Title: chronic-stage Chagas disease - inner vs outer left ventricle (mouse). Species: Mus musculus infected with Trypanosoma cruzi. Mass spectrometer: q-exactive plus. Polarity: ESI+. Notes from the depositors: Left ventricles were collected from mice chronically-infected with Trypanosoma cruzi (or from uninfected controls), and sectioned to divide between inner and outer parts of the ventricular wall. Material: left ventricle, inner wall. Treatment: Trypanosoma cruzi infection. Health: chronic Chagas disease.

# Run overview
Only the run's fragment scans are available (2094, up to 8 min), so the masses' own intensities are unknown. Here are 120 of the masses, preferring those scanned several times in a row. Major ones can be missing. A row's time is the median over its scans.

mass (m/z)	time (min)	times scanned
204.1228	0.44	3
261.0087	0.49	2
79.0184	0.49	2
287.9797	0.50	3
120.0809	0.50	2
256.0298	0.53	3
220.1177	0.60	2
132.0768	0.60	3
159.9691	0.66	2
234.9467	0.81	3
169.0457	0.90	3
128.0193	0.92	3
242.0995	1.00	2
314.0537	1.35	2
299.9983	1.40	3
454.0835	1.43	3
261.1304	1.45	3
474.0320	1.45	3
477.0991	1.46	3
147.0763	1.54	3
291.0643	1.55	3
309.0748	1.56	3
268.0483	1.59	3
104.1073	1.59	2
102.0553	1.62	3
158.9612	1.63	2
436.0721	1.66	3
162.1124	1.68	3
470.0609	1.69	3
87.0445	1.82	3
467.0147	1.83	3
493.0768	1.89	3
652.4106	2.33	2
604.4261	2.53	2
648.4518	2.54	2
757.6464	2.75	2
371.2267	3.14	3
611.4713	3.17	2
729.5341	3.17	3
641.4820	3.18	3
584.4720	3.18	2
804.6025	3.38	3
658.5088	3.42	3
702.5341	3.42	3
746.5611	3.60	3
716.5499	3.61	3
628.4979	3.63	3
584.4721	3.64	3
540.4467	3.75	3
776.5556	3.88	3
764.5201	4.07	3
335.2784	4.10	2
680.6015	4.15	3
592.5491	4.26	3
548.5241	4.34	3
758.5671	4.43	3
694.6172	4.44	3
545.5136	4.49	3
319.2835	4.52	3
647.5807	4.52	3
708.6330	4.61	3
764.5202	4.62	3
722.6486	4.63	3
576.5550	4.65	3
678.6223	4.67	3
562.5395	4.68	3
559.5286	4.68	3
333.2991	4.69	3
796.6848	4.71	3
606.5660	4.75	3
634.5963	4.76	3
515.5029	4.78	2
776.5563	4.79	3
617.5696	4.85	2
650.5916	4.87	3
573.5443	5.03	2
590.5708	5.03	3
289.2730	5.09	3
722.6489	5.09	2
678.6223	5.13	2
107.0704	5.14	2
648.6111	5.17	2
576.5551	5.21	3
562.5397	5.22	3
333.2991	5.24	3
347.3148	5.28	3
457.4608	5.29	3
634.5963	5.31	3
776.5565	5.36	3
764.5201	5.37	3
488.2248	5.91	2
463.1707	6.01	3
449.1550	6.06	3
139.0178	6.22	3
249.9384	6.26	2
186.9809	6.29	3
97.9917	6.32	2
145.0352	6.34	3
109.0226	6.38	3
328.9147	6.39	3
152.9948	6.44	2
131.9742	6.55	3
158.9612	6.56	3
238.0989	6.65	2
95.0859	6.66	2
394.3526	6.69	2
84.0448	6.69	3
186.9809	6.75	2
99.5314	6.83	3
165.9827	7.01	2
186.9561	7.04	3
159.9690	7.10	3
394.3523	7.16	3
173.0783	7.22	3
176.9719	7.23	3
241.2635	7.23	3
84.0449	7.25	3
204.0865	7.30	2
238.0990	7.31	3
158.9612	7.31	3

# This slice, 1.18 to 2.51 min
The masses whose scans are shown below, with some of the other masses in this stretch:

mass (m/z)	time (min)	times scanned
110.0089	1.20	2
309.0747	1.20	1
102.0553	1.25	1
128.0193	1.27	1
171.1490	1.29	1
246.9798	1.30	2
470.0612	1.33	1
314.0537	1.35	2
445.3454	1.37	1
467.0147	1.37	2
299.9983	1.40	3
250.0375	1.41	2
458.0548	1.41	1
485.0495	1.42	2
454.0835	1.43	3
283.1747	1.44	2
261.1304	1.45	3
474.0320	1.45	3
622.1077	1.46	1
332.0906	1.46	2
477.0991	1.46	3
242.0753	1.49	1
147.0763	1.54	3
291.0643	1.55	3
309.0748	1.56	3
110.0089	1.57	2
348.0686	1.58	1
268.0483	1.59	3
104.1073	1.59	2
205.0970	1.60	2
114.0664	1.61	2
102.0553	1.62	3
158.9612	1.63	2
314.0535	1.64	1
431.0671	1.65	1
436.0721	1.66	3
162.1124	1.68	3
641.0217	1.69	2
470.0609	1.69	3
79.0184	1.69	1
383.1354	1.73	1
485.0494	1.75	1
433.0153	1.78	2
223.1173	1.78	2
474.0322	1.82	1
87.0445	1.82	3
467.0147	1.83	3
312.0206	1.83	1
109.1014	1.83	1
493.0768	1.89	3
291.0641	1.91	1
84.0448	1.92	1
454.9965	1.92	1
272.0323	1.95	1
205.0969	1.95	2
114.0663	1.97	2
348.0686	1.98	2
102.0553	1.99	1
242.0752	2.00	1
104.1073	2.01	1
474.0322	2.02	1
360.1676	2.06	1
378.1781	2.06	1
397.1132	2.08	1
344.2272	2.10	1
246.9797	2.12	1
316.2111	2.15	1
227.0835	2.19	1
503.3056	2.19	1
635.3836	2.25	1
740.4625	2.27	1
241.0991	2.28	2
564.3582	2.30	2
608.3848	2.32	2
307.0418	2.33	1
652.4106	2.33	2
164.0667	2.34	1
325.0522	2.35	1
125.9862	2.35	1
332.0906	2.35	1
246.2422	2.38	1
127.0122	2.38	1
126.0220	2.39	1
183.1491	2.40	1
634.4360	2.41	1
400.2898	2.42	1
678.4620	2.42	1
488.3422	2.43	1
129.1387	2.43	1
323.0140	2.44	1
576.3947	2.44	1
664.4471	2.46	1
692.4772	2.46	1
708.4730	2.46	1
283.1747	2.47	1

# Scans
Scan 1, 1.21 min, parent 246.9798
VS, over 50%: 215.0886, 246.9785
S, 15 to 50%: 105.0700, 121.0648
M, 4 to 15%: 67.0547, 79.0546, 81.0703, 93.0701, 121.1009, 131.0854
No confident formula. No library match.

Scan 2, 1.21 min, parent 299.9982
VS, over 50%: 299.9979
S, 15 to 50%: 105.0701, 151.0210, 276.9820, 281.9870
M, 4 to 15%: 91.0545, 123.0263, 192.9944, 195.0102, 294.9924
Reads as iron adduct ion (FeC10H14NO4S+).

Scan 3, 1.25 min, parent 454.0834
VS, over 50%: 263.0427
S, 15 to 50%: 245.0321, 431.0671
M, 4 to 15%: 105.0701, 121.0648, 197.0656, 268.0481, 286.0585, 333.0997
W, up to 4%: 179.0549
Low-mass fragments fit 121.0648 C8H9O+, 105.0701 C8H9+. Candidate ion formulas, none certain: C16H24NO10S2+, score 0.09. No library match.

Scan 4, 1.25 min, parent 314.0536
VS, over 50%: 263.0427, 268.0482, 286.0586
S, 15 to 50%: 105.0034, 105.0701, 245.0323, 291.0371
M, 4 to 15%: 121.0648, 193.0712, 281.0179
Precursor loses CO to 286.0586, CH2O2 to 268.0482. Candidate ion formulas, none certain: C11H13N3O6P+, score 0.52; C12H13ClN3O5+, score 0.21. Top candidate: [M+H]+ of C11H12N3O6P. Assuming C11H13N3O6P+: fragment formulas: 286.0586 C10H13N3O5P+, 268.0482 C10H11N3O4P+, 245.0323 C8H10N2O5P+, 121.0648 C8H9O+, 105.0701 C8H9+. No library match.

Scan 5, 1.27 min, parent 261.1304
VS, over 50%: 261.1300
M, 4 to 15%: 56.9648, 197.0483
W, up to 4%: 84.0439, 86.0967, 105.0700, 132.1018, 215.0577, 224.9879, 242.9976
Low-mass fragments fit 105.0700 C8H9+, 84.0439 C4H6NO+. Often a marker: 84.0439 (glutamate or glutamine fragment); isomers are possible. No confident formula. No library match.

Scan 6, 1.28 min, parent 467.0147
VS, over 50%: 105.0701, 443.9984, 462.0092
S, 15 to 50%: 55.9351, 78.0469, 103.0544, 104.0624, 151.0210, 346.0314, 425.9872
Reads as iron adduct ion (FeC17H17NO11+).

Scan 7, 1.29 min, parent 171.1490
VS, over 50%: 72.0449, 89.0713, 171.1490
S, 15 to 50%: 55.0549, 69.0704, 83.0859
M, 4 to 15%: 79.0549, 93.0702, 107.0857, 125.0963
C9H19N2O+; most likely C9H18N2O as [M+H]+. No structure assigned.
Possible structures for C9H18N2O [M+H]+ (probability):
  0.46 3-Cyclohexyl-1,1-dimethylurea, CN(C)C(=O)NC1CCCCC1
  0.54 not listed
Peak assignments:
  55.0549 = C4H7+ (C5H12N2O lost)
  69.0704 = C5H9+ (C4H10N2O lost)
  72.0449 = C3H6NO+ (C6H13N lost)
  79.0549 = C6H7+
  83.0859 = C6H11+ (C3H8N2O lost)
  89.0713 = C3H9N2O+ (C6H10 lost)
  93.0702 = C7H9+
  107.0857 = C8H11+
  125.0963 = C8H13O+ (CH6N2 lost)
  171.1490 = precursor

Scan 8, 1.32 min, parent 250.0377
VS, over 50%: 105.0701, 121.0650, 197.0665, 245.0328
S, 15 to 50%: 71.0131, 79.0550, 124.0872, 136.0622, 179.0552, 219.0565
Low-mass fragments fit 121.0650 C8H9O+, 105.0701 C8H9+, 79.0550 C6H7+, 71.0131 C3H3O2+. No confident formula. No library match.

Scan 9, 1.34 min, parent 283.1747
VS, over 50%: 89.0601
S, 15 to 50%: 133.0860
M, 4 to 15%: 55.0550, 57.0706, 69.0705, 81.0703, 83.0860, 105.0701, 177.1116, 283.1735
Tentatively Hexaethylene glycol, OCCOCCOCCOCCOCCOCCO (C12H26O7, [M+H]+).
Possible structures for C12H26O7 [M+H]+ (probability):
  0.68 Hexaethylene glycol, OCCOCCOCCOCCOCCOCCO
  0.32 not listed
Peak assignments:
  55.0550 = C4H7+
  57.0706 = C4H9+
  69.0705 = C5H9+
  81.0703 = C6H9+
  83.0860 = C6H11+
  89.0601 = C4H9O2+ (C8H18O5 lost)
  105.0701 = C8H9+
  283.1735 = precursor

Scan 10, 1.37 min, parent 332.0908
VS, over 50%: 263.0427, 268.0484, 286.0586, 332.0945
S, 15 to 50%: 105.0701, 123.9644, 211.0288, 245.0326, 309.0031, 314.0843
Low-mass fragments fit 105.0701 C8H9+. No confident formula. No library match.

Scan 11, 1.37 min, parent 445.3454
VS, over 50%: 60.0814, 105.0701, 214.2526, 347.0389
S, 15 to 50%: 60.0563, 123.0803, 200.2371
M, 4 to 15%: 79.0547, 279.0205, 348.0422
Low-mass fragments fit 105.0701 C8H9+, 79.0547 C6H7+, 60.0814 C3H10N+. No confident formula. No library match.

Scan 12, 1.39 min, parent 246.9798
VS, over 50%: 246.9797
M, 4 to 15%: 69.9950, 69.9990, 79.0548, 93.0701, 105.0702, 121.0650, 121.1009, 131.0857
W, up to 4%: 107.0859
No confident formula. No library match.

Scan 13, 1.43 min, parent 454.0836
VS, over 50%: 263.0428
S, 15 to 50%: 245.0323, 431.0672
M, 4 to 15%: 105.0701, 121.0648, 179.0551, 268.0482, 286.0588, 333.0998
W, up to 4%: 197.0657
Low-mass fragments fit 121.0648 C8H9O+, 105.0701 C8H9+. No confident formula. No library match.

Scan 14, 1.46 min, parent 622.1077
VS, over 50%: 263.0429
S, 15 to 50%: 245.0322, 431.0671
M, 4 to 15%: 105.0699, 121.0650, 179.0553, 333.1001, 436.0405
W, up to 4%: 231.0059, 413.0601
Low-mass fragments fit 121.0650 C8H9O+, 105.0699 C8H9+. No confident formula. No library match.

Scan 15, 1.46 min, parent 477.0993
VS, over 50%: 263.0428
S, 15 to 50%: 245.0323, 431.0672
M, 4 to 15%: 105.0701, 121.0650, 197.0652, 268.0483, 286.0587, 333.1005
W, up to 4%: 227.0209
Low-mass fragments fit 121.0650 C8H9O+, 105.0701 C8H9+. Candidate ion formulas, none certain: C14H23N4NaO11P+, score 0.31; C18H25N2O9S2+, score 0.14. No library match.

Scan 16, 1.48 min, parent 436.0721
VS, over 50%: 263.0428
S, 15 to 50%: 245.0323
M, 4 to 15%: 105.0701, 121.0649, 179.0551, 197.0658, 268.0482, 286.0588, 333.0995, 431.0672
Candidate ion formulas, none certain: C16H22NO9S2+, score 0.86. Assuming C16H22NO9S2+: assigned product ions: 333.0995 C14H21O7S+, 286.0588 C8H16NO8S+, 268.0482 C8H14NO7S+, 263.0428 C6H15O9S+, 245.0323 C6H13O8S+, 121.0649 C8H9O+, 105.0701 C8H9+. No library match.

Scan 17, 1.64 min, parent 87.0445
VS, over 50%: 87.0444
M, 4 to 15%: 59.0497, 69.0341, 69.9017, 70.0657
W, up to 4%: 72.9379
Precursor loses H2O to 69.0341, CO to 59.0497. Low-mass fragments fit 69.0341 C4H5O+, 59.0497 C3H7O+. No confident formula. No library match.

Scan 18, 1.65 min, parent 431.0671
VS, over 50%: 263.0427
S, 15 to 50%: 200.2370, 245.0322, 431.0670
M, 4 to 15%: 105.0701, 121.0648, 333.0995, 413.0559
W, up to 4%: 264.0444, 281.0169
Low-mass fragments fit 121.0648 C8H9O+, 105.0701 C8H9+. Candidate ion formulas, none certain: C21H16N2NaO5S+, score 0.27; C17H20ClN2O7S+, score 0.17. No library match.

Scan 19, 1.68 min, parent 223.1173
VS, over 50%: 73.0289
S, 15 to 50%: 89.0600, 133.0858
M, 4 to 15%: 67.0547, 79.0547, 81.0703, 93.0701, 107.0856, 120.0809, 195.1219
Candidate ion formulas, none certain: C9H19O6+, score 0.79. Top candidate: [M+H]+ of C9H18O6. Assuming C9H19O6+: assigned ions: 107.0856 C8H11+, 93.0701 C7H9+, 89.0600 C4H9O2+, 81.0703 C6H9+, 79.0547 C6H7+, 73.0289 C3H5O2+, 67.0547 C5H7+. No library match.

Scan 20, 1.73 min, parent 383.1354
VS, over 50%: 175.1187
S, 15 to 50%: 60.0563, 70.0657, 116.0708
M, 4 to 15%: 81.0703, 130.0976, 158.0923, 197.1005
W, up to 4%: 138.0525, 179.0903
Low-mass fragments fit 158.0923 C6H12N3O2+, 130.0976 C5H12N3O+, 116.0708 C5H10NO2+, 81.0703 C6H9+, 70.0657 C4H8N+. Often a marker: 70.0657 (proline immonium); isomers are possible. No confident formula. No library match.

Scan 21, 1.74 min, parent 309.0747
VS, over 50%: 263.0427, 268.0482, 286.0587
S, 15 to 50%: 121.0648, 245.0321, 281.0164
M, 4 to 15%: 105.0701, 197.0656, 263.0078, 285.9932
Low-mass fragments fit 121.0648 C8H9O+, 105.0701 C8H9+. No confident formula. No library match.

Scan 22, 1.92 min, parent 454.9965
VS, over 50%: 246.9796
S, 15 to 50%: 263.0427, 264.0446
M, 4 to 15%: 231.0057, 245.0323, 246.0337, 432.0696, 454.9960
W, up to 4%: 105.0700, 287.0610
Candidate ion formulas, none certain: C9H14N4NaO12P2+, score 0.46. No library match.

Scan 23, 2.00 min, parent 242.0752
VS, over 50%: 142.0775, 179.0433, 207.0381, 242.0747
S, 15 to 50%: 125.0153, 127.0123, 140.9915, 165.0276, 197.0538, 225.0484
Precursor loses NH3 to 225.0484, H2O + NH3 to 207.0381, CH3NO to 197.0538. No confident formula. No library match.

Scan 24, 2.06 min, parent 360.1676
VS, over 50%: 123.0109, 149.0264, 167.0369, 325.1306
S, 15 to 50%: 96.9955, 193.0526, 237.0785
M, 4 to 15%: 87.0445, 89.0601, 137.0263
Precursor loses H2O + NH3 to 325.1306. Low-mass fragments fit 89.0601 C4H9O2+, 87.0445 C4H7O2+. No confident formula. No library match.

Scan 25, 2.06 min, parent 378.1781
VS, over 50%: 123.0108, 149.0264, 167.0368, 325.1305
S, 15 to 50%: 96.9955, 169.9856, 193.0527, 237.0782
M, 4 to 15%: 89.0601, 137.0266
Ion formula probably C13H32NO9S+.
Peak assignments:
  89.0601 = C4H9O2+
  96.9955 = CH5O3S+
  123.0108 = C3H7O3S+
  137.0266 = C4H9O3S+
  149.0264 = C5H9O3S+
  193.0527 = C7H13O4S+
  325.1305 = C13H25O7S+ (2 H2O + NH3 lost)

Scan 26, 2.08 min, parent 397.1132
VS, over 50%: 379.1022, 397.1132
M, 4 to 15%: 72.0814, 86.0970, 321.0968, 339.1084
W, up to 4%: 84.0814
Low-mass fragments fit 86.0970 C5H12N+, 72.0814 C4H10N+. No confident formula. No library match.

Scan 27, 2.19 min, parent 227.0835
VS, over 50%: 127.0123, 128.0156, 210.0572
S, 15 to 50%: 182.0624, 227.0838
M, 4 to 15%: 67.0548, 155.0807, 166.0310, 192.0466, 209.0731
Reads as iron adduct ion (FeC9H19N2O+).

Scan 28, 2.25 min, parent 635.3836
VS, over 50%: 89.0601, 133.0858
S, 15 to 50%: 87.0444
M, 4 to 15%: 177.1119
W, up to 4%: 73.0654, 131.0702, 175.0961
Likely HO-PEG14-OH, OCCOCCOCCOCCOCCOCCOCCOCCOCCOCCOCCOCCOCCOCCO (C28H58O15, [M+H]+). Likely class: Organooxygen compounds.
Possible structures for C28H58O15 [M+H]+ (probability):
  0.83 HO-PEG14-OH, OCCOCCOCCOCCOCCOCCOCCOCCOCCOCCOCCOCCOCCOCCO
  0.17 not listed
Peak assignments:
  87.0444 = C4H7O2+
  89.0601 = C4H9O2+ from *CCOCCO

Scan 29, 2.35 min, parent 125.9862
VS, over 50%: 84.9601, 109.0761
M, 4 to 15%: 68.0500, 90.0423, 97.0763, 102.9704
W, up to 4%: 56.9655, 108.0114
No confident formula. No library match.

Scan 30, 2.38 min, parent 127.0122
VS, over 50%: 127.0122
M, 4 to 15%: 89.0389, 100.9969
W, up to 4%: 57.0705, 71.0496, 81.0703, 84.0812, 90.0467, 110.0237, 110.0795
No confident formula. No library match.

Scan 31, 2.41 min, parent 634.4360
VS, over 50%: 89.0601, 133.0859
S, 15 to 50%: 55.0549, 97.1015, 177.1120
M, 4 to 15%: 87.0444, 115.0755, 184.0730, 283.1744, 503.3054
C29H64NO13+; most likely C29H60O13 as [M+NH4]+. No structure assigned.
Possible structures for C29H60O13 [M+NH4]+ (probability):
  0.12 CCCCCC(O)COCCOCCOCCOCCOCCOCCOCCOCCOCCOCCOCCO (in silico)
  0.88 not listed
Peak assignments:
  55.0549 = C4H7+
  87.0444 = C4H7O2+
  89.0601 = C4H9O2+
  97.1015 = C7H13+
  115.0755 = C6H11O2+
  283.1744 = C12H27O7+
  503.3054 = C22H47O12+ (C7H17NO lost)

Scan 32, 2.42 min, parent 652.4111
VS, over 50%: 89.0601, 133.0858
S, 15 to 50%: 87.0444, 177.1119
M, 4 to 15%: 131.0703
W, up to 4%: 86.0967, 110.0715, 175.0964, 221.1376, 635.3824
Elutes with scan 28, and together they fit one molecule, C28H58O15, as [M+H]+ there and [M+NH4]+ here. Tentative: HO-PEG14-OH (C28H58O15, [M+NH4]+), OCCOCCOCCOCCOCCOCCOCCOCCOCCOCCOCCOCCOCCOCCO, or a close isomer.
Peak assignments:
  87.0444 = C4H7O2+
  89.0601 = C4H9O2+
  131.0703 = C6H11O3+
  175.0964 = C8H15O4+
  221.1376 = C10H21O5+

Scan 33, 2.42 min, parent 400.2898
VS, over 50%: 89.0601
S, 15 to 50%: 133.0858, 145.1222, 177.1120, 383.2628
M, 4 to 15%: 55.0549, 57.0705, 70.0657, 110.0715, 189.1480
Tentatively CCCCOCCOCCOCCOCCOCCOCCOCCO (C18H38O8, [M+NH4]+). Likely class: Organooxygen compounds.
Possible structures for C18H38O8 [M+NH4]+ (probability):
  0.69 CCCCOCCOCCOCCOCCOCCOCCOCCO
  0.31 not listed
Peak assignments:
  55.0549 = C4H7+
  57.0705 = C4H9+
  89.0601 = C4H9O2+
  145.1222 = C8H17O2+
  189.1480 = C10H21O3+
  383.2628 = C18H39O8+ (NH3 lost)

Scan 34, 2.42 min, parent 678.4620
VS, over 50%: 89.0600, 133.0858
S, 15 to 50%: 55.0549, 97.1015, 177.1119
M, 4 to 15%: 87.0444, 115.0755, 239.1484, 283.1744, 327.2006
Candidate ion formulas, none certain: C35H70NO7P2+, score 0.52. Top candidate: [M+H]+ of C35H69NO7P2. Assuming C35H70NO7P2+: fragments: 115.0755 C6H11O2+, 97.1015 C7H13+, 87.0444 C4H7O2+, 55.0549 C4H7+. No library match.

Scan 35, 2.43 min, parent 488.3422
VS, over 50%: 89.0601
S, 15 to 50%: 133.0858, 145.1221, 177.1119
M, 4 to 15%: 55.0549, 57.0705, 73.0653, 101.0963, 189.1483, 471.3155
Tentatively CCCCOCCOCCOCCOCCOCCOCCOCCOCCOCCO (C22H46O10, [M+NH4]+). Likely class: Organooxygen compounds.
Possible structures for C22H46O10 [M+NH4]+ (probability):
  0.63 CCCCOCCOCCOCCOCCOCCOCCOCCOCCOCCO
  0.37 not listed
Peak assignments:
  55.0549 = C4H7+
  57.0705 = C4H9+
  73.0653 = C4H9O+
  89.0601 = C4H9O2+
  101.0963 = C6H13O+
  145.1221 = C8H17O2+
  189.1483 = C10H21O3+
  471.3155 = C22H47O10+ (NH3 lost)

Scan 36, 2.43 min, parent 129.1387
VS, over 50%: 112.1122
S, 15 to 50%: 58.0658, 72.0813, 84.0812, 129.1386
C7H17N2+; most likely C7H16N2 as [M+H]+. No structure assigned.
Possible structures for C7H16N2 [M+H]+ (probability):
  0.23 3-pyrrolidin-1-ylpropan-1-amine, NCCCN1CCCC1
  0.77 not listed
Peak assignments:
  58.0658 = C3H8N+ (C4H9N lost)
  72.0813 = C4H10N+ (C3H7N lost)
  84.0812 = C5H10N+ (C2H7N lost)
  112.1122 = C7H14N+ (NH3 lost)
  129.1386 = precursor

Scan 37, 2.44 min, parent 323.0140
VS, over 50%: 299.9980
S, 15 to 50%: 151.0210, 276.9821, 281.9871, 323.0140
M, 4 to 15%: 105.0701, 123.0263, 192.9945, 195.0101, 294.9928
Reads as iron adduct ion (FeC12H15N2O3S+).

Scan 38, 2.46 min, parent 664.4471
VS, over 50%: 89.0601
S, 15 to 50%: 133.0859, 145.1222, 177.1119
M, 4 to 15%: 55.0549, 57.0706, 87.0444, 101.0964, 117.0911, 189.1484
C30H66NO14+; most likely C30H62O14 as [M+NH4]+. No structure assigned. Likely class: Organooxygen compounds.
Possible structures for C30H62O14 [M+NH4]+ (probability):
  0.19 CCCCOCCOCCOCCOCCOCCOCCOCCOCCOCCOCCOCCOCCOCCO (in silico)
  0.05 CC(C)COCCOCCOCCOCCOCCOCCOCCOCCOCCOCCOCCOCCOCCO
  0.76 not listed
Peak assignments:
  55.0549 = C4H7+
  57.0706 = C4H9+
  87.0444 = C4H7O2+
  89.0601 = C4H9O2+
  101.0964 = C6H13O+
  117.0911 = C6H13O2+
  145.1222 = C8H17O2+
  189.1484 = C10H21O3+

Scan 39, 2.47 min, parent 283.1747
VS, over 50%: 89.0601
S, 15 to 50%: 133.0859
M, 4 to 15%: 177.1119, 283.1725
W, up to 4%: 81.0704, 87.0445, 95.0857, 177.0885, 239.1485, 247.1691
Hexaethylene glycol, C12H26O7, [M+H]+, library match (level 2). SMILES OCCOCCOCCOCCOCCOCCO Regioisomers cannot be ruled out by MS2. Class: Organic oxygen compounds > Organooxygen compounds.
Peak assignments:
  87.0445 = C4H7O2+
  89.0601 = C4H9O2+ from *CCOCCO
  239.1485 = C10H23O6+ (C2H4O lost)
  283.1725 = precursor

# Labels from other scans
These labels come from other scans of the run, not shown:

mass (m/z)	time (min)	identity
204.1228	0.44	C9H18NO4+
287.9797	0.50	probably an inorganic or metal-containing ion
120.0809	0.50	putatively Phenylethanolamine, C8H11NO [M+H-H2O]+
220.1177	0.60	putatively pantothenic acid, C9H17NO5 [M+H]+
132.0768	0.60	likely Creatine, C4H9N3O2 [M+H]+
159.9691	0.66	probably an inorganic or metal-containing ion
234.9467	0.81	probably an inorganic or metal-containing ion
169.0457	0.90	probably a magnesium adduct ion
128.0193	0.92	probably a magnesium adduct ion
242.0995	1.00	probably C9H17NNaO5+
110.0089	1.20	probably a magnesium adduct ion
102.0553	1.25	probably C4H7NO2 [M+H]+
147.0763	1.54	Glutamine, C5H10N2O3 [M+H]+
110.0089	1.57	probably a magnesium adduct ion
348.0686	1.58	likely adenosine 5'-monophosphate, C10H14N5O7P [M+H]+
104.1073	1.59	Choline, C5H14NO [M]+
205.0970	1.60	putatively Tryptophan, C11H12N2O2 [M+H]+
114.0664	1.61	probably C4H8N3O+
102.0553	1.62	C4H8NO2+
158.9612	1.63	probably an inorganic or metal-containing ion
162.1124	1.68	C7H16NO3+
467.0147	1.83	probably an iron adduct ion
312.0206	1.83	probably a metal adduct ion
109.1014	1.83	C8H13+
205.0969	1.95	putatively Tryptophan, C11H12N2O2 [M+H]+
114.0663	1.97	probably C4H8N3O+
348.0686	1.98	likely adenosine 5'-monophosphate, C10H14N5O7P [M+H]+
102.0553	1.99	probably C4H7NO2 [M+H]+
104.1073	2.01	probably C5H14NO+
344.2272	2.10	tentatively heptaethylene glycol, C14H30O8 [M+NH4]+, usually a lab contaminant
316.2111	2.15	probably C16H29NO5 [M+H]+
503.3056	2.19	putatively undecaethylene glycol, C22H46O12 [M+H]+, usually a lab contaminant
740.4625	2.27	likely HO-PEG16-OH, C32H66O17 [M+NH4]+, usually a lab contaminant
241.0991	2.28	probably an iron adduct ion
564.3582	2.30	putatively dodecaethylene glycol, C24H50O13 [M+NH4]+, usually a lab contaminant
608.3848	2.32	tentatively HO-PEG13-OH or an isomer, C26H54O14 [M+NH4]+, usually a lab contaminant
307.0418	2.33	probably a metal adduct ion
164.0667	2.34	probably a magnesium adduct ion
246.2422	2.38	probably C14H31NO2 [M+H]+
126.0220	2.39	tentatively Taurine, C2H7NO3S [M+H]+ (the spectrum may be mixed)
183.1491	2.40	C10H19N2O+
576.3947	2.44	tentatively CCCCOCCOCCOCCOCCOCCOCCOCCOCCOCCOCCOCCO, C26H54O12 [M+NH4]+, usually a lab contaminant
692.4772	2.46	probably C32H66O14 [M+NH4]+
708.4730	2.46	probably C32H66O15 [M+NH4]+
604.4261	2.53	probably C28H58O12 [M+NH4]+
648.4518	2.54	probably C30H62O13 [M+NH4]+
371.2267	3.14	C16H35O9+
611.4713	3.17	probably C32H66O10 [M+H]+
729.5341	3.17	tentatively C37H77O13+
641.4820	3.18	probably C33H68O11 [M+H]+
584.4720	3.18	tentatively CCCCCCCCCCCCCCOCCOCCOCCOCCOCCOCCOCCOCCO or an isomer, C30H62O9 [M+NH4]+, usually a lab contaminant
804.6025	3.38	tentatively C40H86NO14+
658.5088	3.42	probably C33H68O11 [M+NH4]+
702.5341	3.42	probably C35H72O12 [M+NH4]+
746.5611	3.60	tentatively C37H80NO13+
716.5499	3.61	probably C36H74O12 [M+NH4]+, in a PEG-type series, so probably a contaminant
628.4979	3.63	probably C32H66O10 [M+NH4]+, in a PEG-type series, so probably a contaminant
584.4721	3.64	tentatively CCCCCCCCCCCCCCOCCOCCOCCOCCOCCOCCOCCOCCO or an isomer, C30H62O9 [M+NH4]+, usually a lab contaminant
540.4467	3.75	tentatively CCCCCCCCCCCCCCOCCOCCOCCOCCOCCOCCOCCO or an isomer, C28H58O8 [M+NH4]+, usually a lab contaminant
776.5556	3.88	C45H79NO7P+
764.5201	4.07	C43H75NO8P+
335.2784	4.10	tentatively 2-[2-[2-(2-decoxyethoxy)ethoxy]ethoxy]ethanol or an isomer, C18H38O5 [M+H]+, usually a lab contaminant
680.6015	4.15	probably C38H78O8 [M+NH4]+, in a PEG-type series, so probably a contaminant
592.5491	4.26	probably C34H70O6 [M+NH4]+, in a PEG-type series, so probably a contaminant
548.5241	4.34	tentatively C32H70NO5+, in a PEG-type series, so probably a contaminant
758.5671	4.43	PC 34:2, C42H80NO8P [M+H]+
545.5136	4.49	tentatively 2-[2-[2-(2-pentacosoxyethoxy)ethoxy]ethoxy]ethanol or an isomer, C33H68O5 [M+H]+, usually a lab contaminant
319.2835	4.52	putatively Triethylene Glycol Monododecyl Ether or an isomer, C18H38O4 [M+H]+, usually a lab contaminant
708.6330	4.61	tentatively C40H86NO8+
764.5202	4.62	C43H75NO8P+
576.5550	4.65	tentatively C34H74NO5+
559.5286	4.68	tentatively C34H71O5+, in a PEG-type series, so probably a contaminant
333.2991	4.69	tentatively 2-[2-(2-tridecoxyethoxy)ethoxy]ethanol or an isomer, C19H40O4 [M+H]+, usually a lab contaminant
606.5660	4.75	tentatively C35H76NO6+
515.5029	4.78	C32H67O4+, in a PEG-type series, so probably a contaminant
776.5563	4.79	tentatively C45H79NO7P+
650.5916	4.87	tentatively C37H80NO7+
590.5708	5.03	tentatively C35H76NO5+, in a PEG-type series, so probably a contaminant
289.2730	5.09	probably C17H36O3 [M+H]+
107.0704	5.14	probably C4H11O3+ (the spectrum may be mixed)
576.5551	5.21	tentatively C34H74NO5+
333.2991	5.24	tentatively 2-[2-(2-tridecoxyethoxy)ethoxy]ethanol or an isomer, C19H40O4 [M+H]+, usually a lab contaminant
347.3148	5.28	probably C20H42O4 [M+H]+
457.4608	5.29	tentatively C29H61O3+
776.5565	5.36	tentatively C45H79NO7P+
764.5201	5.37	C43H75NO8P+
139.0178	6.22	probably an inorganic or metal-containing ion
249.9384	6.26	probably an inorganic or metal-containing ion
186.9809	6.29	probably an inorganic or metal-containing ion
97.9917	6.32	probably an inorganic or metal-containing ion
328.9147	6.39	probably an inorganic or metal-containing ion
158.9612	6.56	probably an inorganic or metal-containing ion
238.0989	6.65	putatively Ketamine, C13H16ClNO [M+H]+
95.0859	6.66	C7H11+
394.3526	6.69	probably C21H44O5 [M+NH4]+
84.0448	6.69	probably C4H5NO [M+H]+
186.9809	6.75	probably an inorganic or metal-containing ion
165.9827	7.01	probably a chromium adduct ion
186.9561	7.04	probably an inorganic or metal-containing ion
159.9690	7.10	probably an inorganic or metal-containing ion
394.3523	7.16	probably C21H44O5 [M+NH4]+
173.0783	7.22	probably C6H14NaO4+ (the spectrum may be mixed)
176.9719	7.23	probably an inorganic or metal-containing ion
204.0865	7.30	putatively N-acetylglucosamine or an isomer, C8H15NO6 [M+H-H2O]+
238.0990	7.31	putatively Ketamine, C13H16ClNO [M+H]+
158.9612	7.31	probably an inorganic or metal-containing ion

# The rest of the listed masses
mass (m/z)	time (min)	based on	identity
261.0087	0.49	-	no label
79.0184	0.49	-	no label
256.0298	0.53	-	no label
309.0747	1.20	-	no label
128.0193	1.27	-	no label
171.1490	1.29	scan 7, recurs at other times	probably C9H18N2O [M+H]+ (perhaps background, or a peak's tail)
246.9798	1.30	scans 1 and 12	no label
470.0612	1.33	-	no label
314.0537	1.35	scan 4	no label
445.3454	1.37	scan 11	no label
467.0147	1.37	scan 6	probably an iron adduct ion
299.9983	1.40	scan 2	probably an iron adduct ion
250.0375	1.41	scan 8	no label
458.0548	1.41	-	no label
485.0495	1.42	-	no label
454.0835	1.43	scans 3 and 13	no label
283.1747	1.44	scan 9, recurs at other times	tentatively Hexaethylene glycol, C12H26O7 [M+H]+, usually a lab contaminant (perhaps background, or a peak's tail)
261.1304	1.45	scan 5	no label
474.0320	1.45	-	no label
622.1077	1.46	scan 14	no label
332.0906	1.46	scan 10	no label
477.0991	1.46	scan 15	no label
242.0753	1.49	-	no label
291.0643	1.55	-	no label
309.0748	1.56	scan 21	no label
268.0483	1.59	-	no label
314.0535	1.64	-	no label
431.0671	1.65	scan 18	no label
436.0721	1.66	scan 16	no label
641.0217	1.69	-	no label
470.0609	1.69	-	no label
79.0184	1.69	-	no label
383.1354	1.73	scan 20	no label
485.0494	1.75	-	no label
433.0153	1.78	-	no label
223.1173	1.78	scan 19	no label
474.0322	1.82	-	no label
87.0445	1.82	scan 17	no label
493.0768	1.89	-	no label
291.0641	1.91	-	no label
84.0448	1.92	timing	probably [M+H-H2O]+ of the molecule that gives 102.0553 (C4H7NO2)
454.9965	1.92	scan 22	no label
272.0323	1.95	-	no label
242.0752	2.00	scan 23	no label
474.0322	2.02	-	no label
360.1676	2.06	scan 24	no label
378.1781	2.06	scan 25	tentatively C13H32NO9S+
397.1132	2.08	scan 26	no label
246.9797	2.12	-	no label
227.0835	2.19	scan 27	probably an iron adduct ion
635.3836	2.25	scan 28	likely HO-PEG14-OH, C28H58O15 [M+H]+, usually a lab contaminant
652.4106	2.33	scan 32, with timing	probably [M+NH4]+ of the molecule that gives 635.3836 (likely HO-PEG14-OH), usually a lab contaminant
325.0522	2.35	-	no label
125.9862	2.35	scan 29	no label
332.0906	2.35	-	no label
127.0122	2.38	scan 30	no label
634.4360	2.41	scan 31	probably C29H60O13 [M+NH4]+
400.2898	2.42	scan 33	tentatively CCCCOCCOCCOCCOCCOCCOCCOCCO, C18H38O8 [M+NH4]+, usually a lab contaminant
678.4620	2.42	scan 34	no label
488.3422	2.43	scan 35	tentatively CCCCOCCOCCOCCOCCOCCOCCOCCOCCOCCO, C22H46O10 [M+NH4]+, usually a lab contaminant
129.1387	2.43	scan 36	probably C7H16N2 [M+H]+
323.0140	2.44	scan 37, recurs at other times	probably an iron adduct ion (perhaps background, or a peak's tail)
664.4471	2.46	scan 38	probably C30H62O14 [M+NH4]+
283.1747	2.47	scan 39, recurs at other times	putatively Hexaethylene glycol, C12H26O7 [M+H]+, usually a lab contaminant (perhaps background, or a peak's tail)
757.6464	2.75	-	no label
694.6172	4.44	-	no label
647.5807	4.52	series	probably an ethoxylated polymer, in a series 44.026 Da apart in neutral mass
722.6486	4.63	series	probably an ethoxylated polymer, in a series 44.026 Da apart in neutral mass
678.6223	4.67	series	probably an ethoxylated polymer, in a series 44.026 Da apart in neutral mass
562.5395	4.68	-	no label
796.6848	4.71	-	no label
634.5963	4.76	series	probably an ethoxylated polymer, in a series 44.026 Da apart in neutral mass
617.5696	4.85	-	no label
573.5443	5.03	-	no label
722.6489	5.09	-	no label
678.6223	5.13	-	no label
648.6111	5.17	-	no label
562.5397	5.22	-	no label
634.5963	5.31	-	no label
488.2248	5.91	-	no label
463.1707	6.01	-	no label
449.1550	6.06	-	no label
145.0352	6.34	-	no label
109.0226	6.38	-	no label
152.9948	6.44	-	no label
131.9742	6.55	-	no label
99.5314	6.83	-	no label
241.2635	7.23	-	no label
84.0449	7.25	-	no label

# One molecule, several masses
- At 1.99 min, 2 masses probably come from one molecule, C4H7NO2: 102.0553 [M+H]+ and 84.0448 [M+H-H2O]+.
- At 2.25 min, 2 masses probably come from one molecule, likely HO-PEG14-OH (C28H58O15), usually a lab contaminant: 635.3836 [M+H]+ and 652.4106 [M+NH4]+.